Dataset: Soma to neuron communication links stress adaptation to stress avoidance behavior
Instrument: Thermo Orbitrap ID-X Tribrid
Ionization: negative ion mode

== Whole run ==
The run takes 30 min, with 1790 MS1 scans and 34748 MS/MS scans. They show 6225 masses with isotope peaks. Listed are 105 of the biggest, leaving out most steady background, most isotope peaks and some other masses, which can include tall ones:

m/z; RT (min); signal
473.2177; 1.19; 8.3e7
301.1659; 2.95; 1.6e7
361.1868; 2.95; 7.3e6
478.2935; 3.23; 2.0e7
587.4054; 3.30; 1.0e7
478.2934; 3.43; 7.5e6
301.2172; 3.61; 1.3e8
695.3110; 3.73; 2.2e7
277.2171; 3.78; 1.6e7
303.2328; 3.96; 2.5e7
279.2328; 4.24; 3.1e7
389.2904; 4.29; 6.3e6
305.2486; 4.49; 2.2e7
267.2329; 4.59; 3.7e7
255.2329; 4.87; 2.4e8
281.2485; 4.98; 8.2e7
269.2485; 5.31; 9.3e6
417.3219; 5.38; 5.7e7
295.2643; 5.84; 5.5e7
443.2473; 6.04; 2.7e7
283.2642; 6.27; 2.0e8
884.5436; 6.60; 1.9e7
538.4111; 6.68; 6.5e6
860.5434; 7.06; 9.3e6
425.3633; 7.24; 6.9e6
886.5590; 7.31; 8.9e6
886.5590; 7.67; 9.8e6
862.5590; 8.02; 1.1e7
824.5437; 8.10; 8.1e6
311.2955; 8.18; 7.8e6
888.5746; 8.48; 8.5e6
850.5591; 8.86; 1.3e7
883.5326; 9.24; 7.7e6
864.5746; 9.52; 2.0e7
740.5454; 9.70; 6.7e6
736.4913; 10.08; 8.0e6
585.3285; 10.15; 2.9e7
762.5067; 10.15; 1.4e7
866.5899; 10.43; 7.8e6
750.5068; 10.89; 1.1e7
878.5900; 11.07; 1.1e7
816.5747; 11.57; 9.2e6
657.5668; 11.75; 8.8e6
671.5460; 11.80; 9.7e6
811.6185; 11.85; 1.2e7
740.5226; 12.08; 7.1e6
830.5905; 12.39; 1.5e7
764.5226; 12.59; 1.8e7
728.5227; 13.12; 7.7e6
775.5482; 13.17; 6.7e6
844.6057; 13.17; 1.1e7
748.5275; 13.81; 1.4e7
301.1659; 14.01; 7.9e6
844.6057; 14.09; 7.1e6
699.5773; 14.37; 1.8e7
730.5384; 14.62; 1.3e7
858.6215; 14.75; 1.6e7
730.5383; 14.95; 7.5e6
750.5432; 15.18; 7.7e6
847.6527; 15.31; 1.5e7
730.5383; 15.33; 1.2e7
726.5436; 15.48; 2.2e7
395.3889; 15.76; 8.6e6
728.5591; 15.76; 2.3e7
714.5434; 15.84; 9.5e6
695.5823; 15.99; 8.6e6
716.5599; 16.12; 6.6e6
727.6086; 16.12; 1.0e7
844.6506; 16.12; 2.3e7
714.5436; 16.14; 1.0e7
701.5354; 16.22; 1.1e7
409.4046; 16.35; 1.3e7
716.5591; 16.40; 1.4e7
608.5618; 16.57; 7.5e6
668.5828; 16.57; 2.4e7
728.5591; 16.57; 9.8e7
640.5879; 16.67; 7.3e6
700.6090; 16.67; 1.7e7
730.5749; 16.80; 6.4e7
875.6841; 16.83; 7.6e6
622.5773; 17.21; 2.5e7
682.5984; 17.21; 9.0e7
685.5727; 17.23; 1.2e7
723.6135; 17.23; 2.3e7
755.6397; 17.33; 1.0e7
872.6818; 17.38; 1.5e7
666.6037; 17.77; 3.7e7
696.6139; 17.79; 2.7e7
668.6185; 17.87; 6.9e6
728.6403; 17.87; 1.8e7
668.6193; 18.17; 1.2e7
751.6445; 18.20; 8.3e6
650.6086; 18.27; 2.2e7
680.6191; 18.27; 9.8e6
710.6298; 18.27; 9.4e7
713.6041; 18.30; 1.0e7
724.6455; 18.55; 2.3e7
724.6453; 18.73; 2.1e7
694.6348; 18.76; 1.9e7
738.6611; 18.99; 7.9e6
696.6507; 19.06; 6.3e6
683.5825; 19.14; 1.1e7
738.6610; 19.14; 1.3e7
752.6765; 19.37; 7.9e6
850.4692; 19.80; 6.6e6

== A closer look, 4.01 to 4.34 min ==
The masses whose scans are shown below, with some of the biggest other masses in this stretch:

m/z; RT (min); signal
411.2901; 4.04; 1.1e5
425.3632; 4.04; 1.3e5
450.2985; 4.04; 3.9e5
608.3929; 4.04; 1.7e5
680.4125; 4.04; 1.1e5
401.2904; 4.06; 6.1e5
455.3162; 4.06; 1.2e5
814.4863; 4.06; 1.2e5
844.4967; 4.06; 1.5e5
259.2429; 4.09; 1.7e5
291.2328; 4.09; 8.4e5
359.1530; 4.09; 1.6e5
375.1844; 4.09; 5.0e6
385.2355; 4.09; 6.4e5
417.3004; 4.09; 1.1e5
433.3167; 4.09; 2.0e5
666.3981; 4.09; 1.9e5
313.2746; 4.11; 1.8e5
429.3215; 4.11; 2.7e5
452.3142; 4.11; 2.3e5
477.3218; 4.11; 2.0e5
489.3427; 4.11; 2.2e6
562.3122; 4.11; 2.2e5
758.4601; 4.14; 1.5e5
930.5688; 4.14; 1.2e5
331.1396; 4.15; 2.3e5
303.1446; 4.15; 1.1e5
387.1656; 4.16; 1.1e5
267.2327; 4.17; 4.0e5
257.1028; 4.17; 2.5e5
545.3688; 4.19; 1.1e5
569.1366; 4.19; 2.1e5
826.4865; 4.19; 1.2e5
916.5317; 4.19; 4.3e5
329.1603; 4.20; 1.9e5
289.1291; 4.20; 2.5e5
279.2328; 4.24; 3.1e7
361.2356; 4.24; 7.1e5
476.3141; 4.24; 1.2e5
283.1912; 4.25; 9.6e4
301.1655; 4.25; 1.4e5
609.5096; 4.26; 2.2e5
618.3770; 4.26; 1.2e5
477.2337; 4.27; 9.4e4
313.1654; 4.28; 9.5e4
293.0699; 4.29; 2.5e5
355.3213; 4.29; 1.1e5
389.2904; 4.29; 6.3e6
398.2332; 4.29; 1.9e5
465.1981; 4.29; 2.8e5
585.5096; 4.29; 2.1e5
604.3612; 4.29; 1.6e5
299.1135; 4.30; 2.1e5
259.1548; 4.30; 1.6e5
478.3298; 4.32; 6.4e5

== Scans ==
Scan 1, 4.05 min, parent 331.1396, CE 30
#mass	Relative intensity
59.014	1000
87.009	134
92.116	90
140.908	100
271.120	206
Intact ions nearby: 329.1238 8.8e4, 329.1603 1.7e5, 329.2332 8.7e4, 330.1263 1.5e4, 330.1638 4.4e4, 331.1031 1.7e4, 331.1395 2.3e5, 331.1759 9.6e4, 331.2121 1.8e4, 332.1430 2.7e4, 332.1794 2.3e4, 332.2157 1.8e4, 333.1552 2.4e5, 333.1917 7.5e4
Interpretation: Ion formula C15H23O8-; adduct and structure open. (p = 0.99).
Fragment ions: m/z 87.009 C3H3O3- | m/z 59.014 C2H3O2-

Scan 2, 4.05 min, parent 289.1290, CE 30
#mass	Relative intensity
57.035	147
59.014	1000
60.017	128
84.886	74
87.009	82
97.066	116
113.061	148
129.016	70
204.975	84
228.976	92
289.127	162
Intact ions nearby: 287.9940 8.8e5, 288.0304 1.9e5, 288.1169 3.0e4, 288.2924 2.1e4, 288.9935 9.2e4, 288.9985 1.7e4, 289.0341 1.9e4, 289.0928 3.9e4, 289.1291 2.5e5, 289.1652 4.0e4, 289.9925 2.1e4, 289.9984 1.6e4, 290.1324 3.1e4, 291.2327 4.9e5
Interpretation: Tentative composition C13H21O7-. (p = 0.80).
Fragment ions: m/z 289.127 C13H21O7- (precursor) | m/z 113.061 C6H9O2- (C7H12O5 lost) | m/z 97.066 C6H9O- (C7H12O6 lost) | m/z 87.009 C3H3O3- | m/z 59.014 C2H3O2- | m/z 57.035 C3H5O-

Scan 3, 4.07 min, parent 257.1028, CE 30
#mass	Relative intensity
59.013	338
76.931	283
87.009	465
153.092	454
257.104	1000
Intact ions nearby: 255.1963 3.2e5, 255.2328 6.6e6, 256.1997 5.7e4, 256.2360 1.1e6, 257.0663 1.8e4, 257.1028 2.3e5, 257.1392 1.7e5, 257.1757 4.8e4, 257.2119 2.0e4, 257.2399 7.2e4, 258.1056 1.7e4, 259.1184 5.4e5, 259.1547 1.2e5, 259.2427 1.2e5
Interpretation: Ion formula C12H17O6-; adduct and structure open. (p = 0.94).
Fragment ions: m/z 257.104 C12H17O6- (precursor) | m/z 153.092 C9H13O2- (C3H4O4 lost) | m/z 87.009 C3H3O3- (C9H14O3 lost) | m/z 59.013 C2H3O2- (C10H14O4 lost)

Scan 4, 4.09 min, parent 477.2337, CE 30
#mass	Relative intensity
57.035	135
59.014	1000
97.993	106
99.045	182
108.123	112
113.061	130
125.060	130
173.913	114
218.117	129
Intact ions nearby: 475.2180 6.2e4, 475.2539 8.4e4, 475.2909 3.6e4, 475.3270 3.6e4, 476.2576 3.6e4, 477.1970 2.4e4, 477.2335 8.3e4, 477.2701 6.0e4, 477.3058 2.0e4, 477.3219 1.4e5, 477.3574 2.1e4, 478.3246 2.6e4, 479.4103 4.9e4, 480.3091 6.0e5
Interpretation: Tentative composition C22H37O11-. (p = 0.86) The spectrum may be mixed.
Fragment ions: m/z 125.060 C7H9O2- | m/z 113.061 C6H9O2- | m/z 99.045 C5H7O2- | m/z 59.014 C2H3O2- | m/z 57.035 C3H5O-

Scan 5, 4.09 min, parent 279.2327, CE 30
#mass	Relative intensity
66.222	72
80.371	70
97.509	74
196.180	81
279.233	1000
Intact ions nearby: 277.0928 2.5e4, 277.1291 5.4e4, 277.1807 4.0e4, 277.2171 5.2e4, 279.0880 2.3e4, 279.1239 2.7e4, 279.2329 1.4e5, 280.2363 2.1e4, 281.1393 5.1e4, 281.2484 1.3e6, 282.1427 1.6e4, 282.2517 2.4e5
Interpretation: Tentative composition C18H31O2-. A better scan would help confirm this.

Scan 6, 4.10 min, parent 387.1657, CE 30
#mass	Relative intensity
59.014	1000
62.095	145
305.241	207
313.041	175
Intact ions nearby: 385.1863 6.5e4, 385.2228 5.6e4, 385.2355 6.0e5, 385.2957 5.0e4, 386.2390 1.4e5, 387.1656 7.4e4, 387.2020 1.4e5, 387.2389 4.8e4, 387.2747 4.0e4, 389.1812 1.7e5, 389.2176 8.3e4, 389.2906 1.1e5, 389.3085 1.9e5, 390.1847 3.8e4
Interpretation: Tentative composition C18H27O9-. (p = 0.76) The spectrum may be mixed.
Fragment ions: m/z 59.014 C2H3O2-

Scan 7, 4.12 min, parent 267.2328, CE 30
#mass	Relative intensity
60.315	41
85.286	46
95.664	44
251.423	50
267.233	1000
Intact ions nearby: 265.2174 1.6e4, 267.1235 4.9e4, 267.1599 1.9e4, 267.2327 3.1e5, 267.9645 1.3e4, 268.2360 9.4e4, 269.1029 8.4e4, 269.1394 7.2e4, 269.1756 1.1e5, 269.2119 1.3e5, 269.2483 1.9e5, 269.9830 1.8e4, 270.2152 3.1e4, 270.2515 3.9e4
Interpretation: Ion formula C17H31O2-; adduct and structure open. A better scan would help confirm this.

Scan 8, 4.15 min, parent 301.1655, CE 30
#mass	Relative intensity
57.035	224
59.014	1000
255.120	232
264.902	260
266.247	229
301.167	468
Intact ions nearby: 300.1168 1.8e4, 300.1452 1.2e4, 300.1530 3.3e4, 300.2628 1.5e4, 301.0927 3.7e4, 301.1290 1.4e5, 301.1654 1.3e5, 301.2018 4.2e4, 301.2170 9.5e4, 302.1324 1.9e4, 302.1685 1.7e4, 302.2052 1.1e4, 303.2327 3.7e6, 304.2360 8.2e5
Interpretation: Ion formula C15H25O6-; adduct and structure open. (p = 0.90).
Fragment ions: m/z 301.167 C15H25O6- (precursor) | m/z 59.014 C2H3O2- | m/z 57.035 C3H5O-

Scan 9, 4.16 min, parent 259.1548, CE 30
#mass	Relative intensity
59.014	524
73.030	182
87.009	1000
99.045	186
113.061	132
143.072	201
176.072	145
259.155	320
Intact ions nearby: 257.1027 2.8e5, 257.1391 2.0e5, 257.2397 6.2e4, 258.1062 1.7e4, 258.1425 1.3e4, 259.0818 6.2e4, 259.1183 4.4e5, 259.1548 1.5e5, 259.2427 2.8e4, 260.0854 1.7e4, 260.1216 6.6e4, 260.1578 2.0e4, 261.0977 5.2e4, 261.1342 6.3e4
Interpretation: Ion formula C13H23O5-; adduct and structure open. (p = 1.00).
Fragment ions: m/z 259.155 C13H23O5- (precursor) | m/z 113.061 C6H9O2- (C7H14O3 lost) | m/z 99.045 C5H7O2- (C8H16O3 lost) | m/z 87.009 C3H3O3- (C10H20O2 lost) | m/z 73.030 C3H5O2- (C10H18O3 lost) | m/z 59.014 C2H3O2-

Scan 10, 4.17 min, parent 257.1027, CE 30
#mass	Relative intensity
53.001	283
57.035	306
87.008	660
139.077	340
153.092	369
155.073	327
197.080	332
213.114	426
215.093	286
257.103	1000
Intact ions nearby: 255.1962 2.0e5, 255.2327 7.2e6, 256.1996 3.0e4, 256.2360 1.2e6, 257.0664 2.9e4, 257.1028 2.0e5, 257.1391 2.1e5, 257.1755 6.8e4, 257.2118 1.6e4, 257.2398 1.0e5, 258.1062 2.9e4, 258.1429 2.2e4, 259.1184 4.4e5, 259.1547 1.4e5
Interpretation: Ion formula C12H17O6-; adduct and structure open. (p = 0.99).
Fragment ions: m/z 257.103 C12H17O6- (precursor) | m/z 213.114 C11H17O4- (CO2 lost) | m/z 153.092 C9H13O2- (C3H4O4 lost) | m/z 139.077 C8H11O2- (C4H6O4 lost) | m/z 87.008 C3H3O3- (C9H14O3 lost) | m/z 57.035 C3H5O-

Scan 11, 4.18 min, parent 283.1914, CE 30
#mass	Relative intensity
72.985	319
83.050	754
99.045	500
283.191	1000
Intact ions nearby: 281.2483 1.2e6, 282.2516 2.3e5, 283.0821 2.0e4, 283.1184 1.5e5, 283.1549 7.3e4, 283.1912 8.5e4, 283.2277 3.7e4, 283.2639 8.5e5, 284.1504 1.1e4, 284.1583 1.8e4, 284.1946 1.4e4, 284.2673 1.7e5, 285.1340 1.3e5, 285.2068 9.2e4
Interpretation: Ion formula C16H27O4-; adduct and structure open. (p = 0.90).
Fragment ions: m/z 283.191 C16H27O4- (precursor) | m/z 99.045 C5H7O2- (C11H20O2 lost) | m/z 83.050 C5H7O-

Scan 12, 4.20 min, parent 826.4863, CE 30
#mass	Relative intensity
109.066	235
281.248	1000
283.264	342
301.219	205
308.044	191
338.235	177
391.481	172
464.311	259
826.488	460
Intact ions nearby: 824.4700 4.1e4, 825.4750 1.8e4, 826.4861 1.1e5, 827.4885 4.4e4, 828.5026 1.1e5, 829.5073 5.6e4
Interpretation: A weak lead: PS 35:5, C41H70NO10P, [M+CH3COO]-. (p = 0.53).
Fragment ions: m/z 826.488 C43H73NO12P- (precursor) | m/z 283.264 C18H35O2- | m/z 281.248 C18H33O2- | m/z 109.066 C7H9O-

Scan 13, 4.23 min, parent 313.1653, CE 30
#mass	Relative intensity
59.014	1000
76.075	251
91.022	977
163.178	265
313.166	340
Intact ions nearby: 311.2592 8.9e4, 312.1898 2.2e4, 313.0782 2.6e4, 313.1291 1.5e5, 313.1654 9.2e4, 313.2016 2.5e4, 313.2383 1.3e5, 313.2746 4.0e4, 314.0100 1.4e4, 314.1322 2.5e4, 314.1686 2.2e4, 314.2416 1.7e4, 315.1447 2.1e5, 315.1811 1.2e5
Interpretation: Tentative composition C16H25O6-. A better scan would help confirm this. The spectrum may be mixed.

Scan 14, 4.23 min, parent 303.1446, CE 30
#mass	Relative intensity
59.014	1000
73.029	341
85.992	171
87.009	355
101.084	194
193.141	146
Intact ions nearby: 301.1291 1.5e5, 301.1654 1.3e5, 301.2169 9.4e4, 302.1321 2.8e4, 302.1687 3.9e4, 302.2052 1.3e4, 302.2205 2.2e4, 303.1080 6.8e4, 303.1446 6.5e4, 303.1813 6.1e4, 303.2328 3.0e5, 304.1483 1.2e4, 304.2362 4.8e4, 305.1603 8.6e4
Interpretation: Tentative composition C14H23O7-. (p = 0.57) The spectrum may be mixed.
Fragment ions: m/z 87.009 C3H3O3- | m/z 73.029 C3H5O2- | m/z 59.014 C2H3O2-

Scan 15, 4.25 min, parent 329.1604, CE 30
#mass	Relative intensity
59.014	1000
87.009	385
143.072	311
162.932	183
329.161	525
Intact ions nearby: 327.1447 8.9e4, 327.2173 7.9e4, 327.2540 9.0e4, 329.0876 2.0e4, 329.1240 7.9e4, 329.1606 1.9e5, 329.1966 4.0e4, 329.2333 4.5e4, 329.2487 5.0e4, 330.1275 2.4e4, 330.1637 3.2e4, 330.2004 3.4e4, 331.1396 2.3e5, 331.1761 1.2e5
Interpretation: Tentative composition C16H25O7-. A better scan would help confirm this. (p = 0.83) The spectrum may be mixed.
Fragment ions: m/z 329.161 C16H25O7- (precursor) | m/z 143.072 C7H11O3- (C9H14O4 lost) | m/z 87.009 C3H3O3- | m/z 59.014 C2H3O2-

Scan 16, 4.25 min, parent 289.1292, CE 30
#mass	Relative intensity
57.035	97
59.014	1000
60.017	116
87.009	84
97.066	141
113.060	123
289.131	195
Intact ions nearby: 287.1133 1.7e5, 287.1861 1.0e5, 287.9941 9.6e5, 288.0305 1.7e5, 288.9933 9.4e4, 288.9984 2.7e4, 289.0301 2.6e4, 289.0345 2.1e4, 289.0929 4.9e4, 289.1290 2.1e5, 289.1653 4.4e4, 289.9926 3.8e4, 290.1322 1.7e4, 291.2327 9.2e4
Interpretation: Tentative composition C13H21O7-. (p = 0.77) The spectrum may be mixed.
Fragment ions: m/z 289.131 C13H21O7- (precursor) | m/z 113.060 C6H9O2- (C7H12O5 lost) | m/z 97.066 C6H9O- (C7H12O6 lost) | m/z 87.009 C3H3O3- | m/z 59.014 C2H3O2- | m/z 57.035 C3H5O-

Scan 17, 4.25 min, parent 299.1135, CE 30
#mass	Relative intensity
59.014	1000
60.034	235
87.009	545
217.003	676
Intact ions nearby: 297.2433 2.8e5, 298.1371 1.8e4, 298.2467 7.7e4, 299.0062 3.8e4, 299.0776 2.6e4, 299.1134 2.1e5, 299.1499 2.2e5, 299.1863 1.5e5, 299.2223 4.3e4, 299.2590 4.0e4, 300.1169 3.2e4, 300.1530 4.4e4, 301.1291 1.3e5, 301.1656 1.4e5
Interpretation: Tentative composition C14H19O7-. (p = 0.64) The spectrum may be mixed.
Fragment ions: m/z 87.009 C3H3O3- | m/z 59.014 C2H3O2-

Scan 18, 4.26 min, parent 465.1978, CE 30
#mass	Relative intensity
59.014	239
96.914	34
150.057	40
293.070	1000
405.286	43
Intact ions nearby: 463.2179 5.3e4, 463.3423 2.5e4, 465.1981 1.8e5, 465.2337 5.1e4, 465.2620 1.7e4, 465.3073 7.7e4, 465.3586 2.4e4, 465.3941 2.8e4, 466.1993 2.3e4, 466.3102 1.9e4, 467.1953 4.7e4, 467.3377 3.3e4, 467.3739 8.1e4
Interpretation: Tentative composition C20H33O12-. Another ion of the same compound would help confirm this. The spectrum may be mixed.

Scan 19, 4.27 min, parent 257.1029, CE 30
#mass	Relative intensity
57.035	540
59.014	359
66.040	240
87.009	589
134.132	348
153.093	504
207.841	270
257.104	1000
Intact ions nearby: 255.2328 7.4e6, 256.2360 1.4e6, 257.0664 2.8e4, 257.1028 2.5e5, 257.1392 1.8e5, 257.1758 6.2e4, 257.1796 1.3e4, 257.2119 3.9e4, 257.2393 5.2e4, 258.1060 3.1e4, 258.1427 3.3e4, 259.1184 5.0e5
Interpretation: Ion formula C12H17O6-; adduct and structure open. A better scan would help confirm this. (p = 0.96) The spectrum may be mixed.
Fragment ions: m/z 257.104 C12H17O6- (precursor) | m/z 153.093 C9H13O2- (C3H4O4 lost) | m/z 87.009 C3H3O3- (C9H14O3 lost) | m/z 59.014 C2H3O2- (C10H14O4 lost) | m/z 57.035 C3H5O-

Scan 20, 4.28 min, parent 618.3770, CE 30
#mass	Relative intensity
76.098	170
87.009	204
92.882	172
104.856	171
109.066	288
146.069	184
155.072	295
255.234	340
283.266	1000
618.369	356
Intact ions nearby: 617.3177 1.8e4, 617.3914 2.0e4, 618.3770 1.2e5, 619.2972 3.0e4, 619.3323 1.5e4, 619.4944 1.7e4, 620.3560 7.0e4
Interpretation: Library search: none. No formula scored well.

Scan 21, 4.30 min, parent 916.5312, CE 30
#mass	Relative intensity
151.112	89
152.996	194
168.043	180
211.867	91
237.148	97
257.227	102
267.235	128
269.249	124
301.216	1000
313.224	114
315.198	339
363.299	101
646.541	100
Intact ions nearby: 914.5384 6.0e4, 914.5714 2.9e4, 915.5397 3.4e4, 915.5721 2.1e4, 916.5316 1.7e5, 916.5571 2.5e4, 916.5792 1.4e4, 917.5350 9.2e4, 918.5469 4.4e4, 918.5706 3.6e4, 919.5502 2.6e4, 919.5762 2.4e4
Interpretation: Ion formula C48H80NNaO12P-; adduct and structure open. Another ion of the same compound would help confirm this. (p = 0.91).
Fragment ions: m/z 301.216 C20H29O2- | m/z 269.249 C17H33O2- | m/z 257.227 C19H29- | m/z 151.112 C10H15O-

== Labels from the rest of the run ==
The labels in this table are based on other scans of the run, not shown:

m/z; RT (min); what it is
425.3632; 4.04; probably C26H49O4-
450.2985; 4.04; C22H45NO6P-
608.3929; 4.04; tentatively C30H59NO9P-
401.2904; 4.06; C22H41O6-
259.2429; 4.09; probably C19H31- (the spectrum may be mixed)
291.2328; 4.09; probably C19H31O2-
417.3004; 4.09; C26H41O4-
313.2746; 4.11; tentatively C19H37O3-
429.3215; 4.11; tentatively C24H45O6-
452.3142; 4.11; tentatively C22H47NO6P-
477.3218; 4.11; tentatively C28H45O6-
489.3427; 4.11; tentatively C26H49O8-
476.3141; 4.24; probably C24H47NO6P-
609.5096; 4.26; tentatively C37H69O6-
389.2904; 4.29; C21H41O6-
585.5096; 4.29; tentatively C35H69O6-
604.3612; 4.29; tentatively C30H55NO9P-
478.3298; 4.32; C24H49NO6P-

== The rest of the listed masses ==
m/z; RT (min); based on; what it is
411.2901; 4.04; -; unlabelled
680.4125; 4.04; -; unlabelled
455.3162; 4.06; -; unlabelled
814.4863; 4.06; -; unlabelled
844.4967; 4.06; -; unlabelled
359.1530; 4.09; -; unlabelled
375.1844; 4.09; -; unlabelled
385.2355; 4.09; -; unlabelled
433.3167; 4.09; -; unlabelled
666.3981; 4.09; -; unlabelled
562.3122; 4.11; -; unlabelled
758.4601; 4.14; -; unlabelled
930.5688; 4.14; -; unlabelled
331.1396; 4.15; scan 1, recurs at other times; C15H23O8- (perhaps background, or a peak's tail)
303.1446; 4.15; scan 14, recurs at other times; tentatively C14H23O7- (the spectrum may be mixed) (perhaps background, or a peak's tail)
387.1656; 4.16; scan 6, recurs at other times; tentatively C18H27O9- (the spectrum may be mixed) (perhaps background, or a peak's tail)
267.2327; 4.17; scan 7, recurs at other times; probably C17H31O2- (perhaps background, or a peak's tail)
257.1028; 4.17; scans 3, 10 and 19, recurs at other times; C12H17O6- (perhaps background, or a peak's tail)
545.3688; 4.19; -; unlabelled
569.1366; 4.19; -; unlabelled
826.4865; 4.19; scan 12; tentatively PS 35:5, C41H70NO10P [M+CH3COO]-
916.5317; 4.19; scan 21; probably C48H80NNaO12P-
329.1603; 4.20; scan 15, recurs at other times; tentatively C16H25O7- (the spectrum may be mixed) (perhaps background, or a peak's tail)
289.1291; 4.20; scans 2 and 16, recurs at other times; tentatively C13H21O7- (perhaps background, or a peak's tail)
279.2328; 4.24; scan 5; tentatively C18H31O2-
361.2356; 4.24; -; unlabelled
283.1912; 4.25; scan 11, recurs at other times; C16H27O4- (perhaps background, or a peak's tail)
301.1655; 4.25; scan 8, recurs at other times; C15H25O6- (perhaps background, or a peak's tail)
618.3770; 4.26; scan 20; unlabelled
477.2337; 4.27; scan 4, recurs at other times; tentatively C22H37O11- (the spectrum may be mixed) (perhaps background, or a peak's tail)
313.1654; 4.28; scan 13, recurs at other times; tentatively C16H25O6- (the spectrum may be mixed) (perhaps background, or a peak's tail)
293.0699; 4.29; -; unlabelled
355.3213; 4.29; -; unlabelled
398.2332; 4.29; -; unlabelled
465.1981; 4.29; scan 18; tentatively C20H33O12- (the spectrum may be mixed)
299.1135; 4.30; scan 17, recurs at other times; tentatively C14H19O7- (the spectrum may be mixed) (perhaps background, or a peak's tail)
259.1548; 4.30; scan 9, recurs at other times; C13H23O5- (perhaps background, or a peak's tail)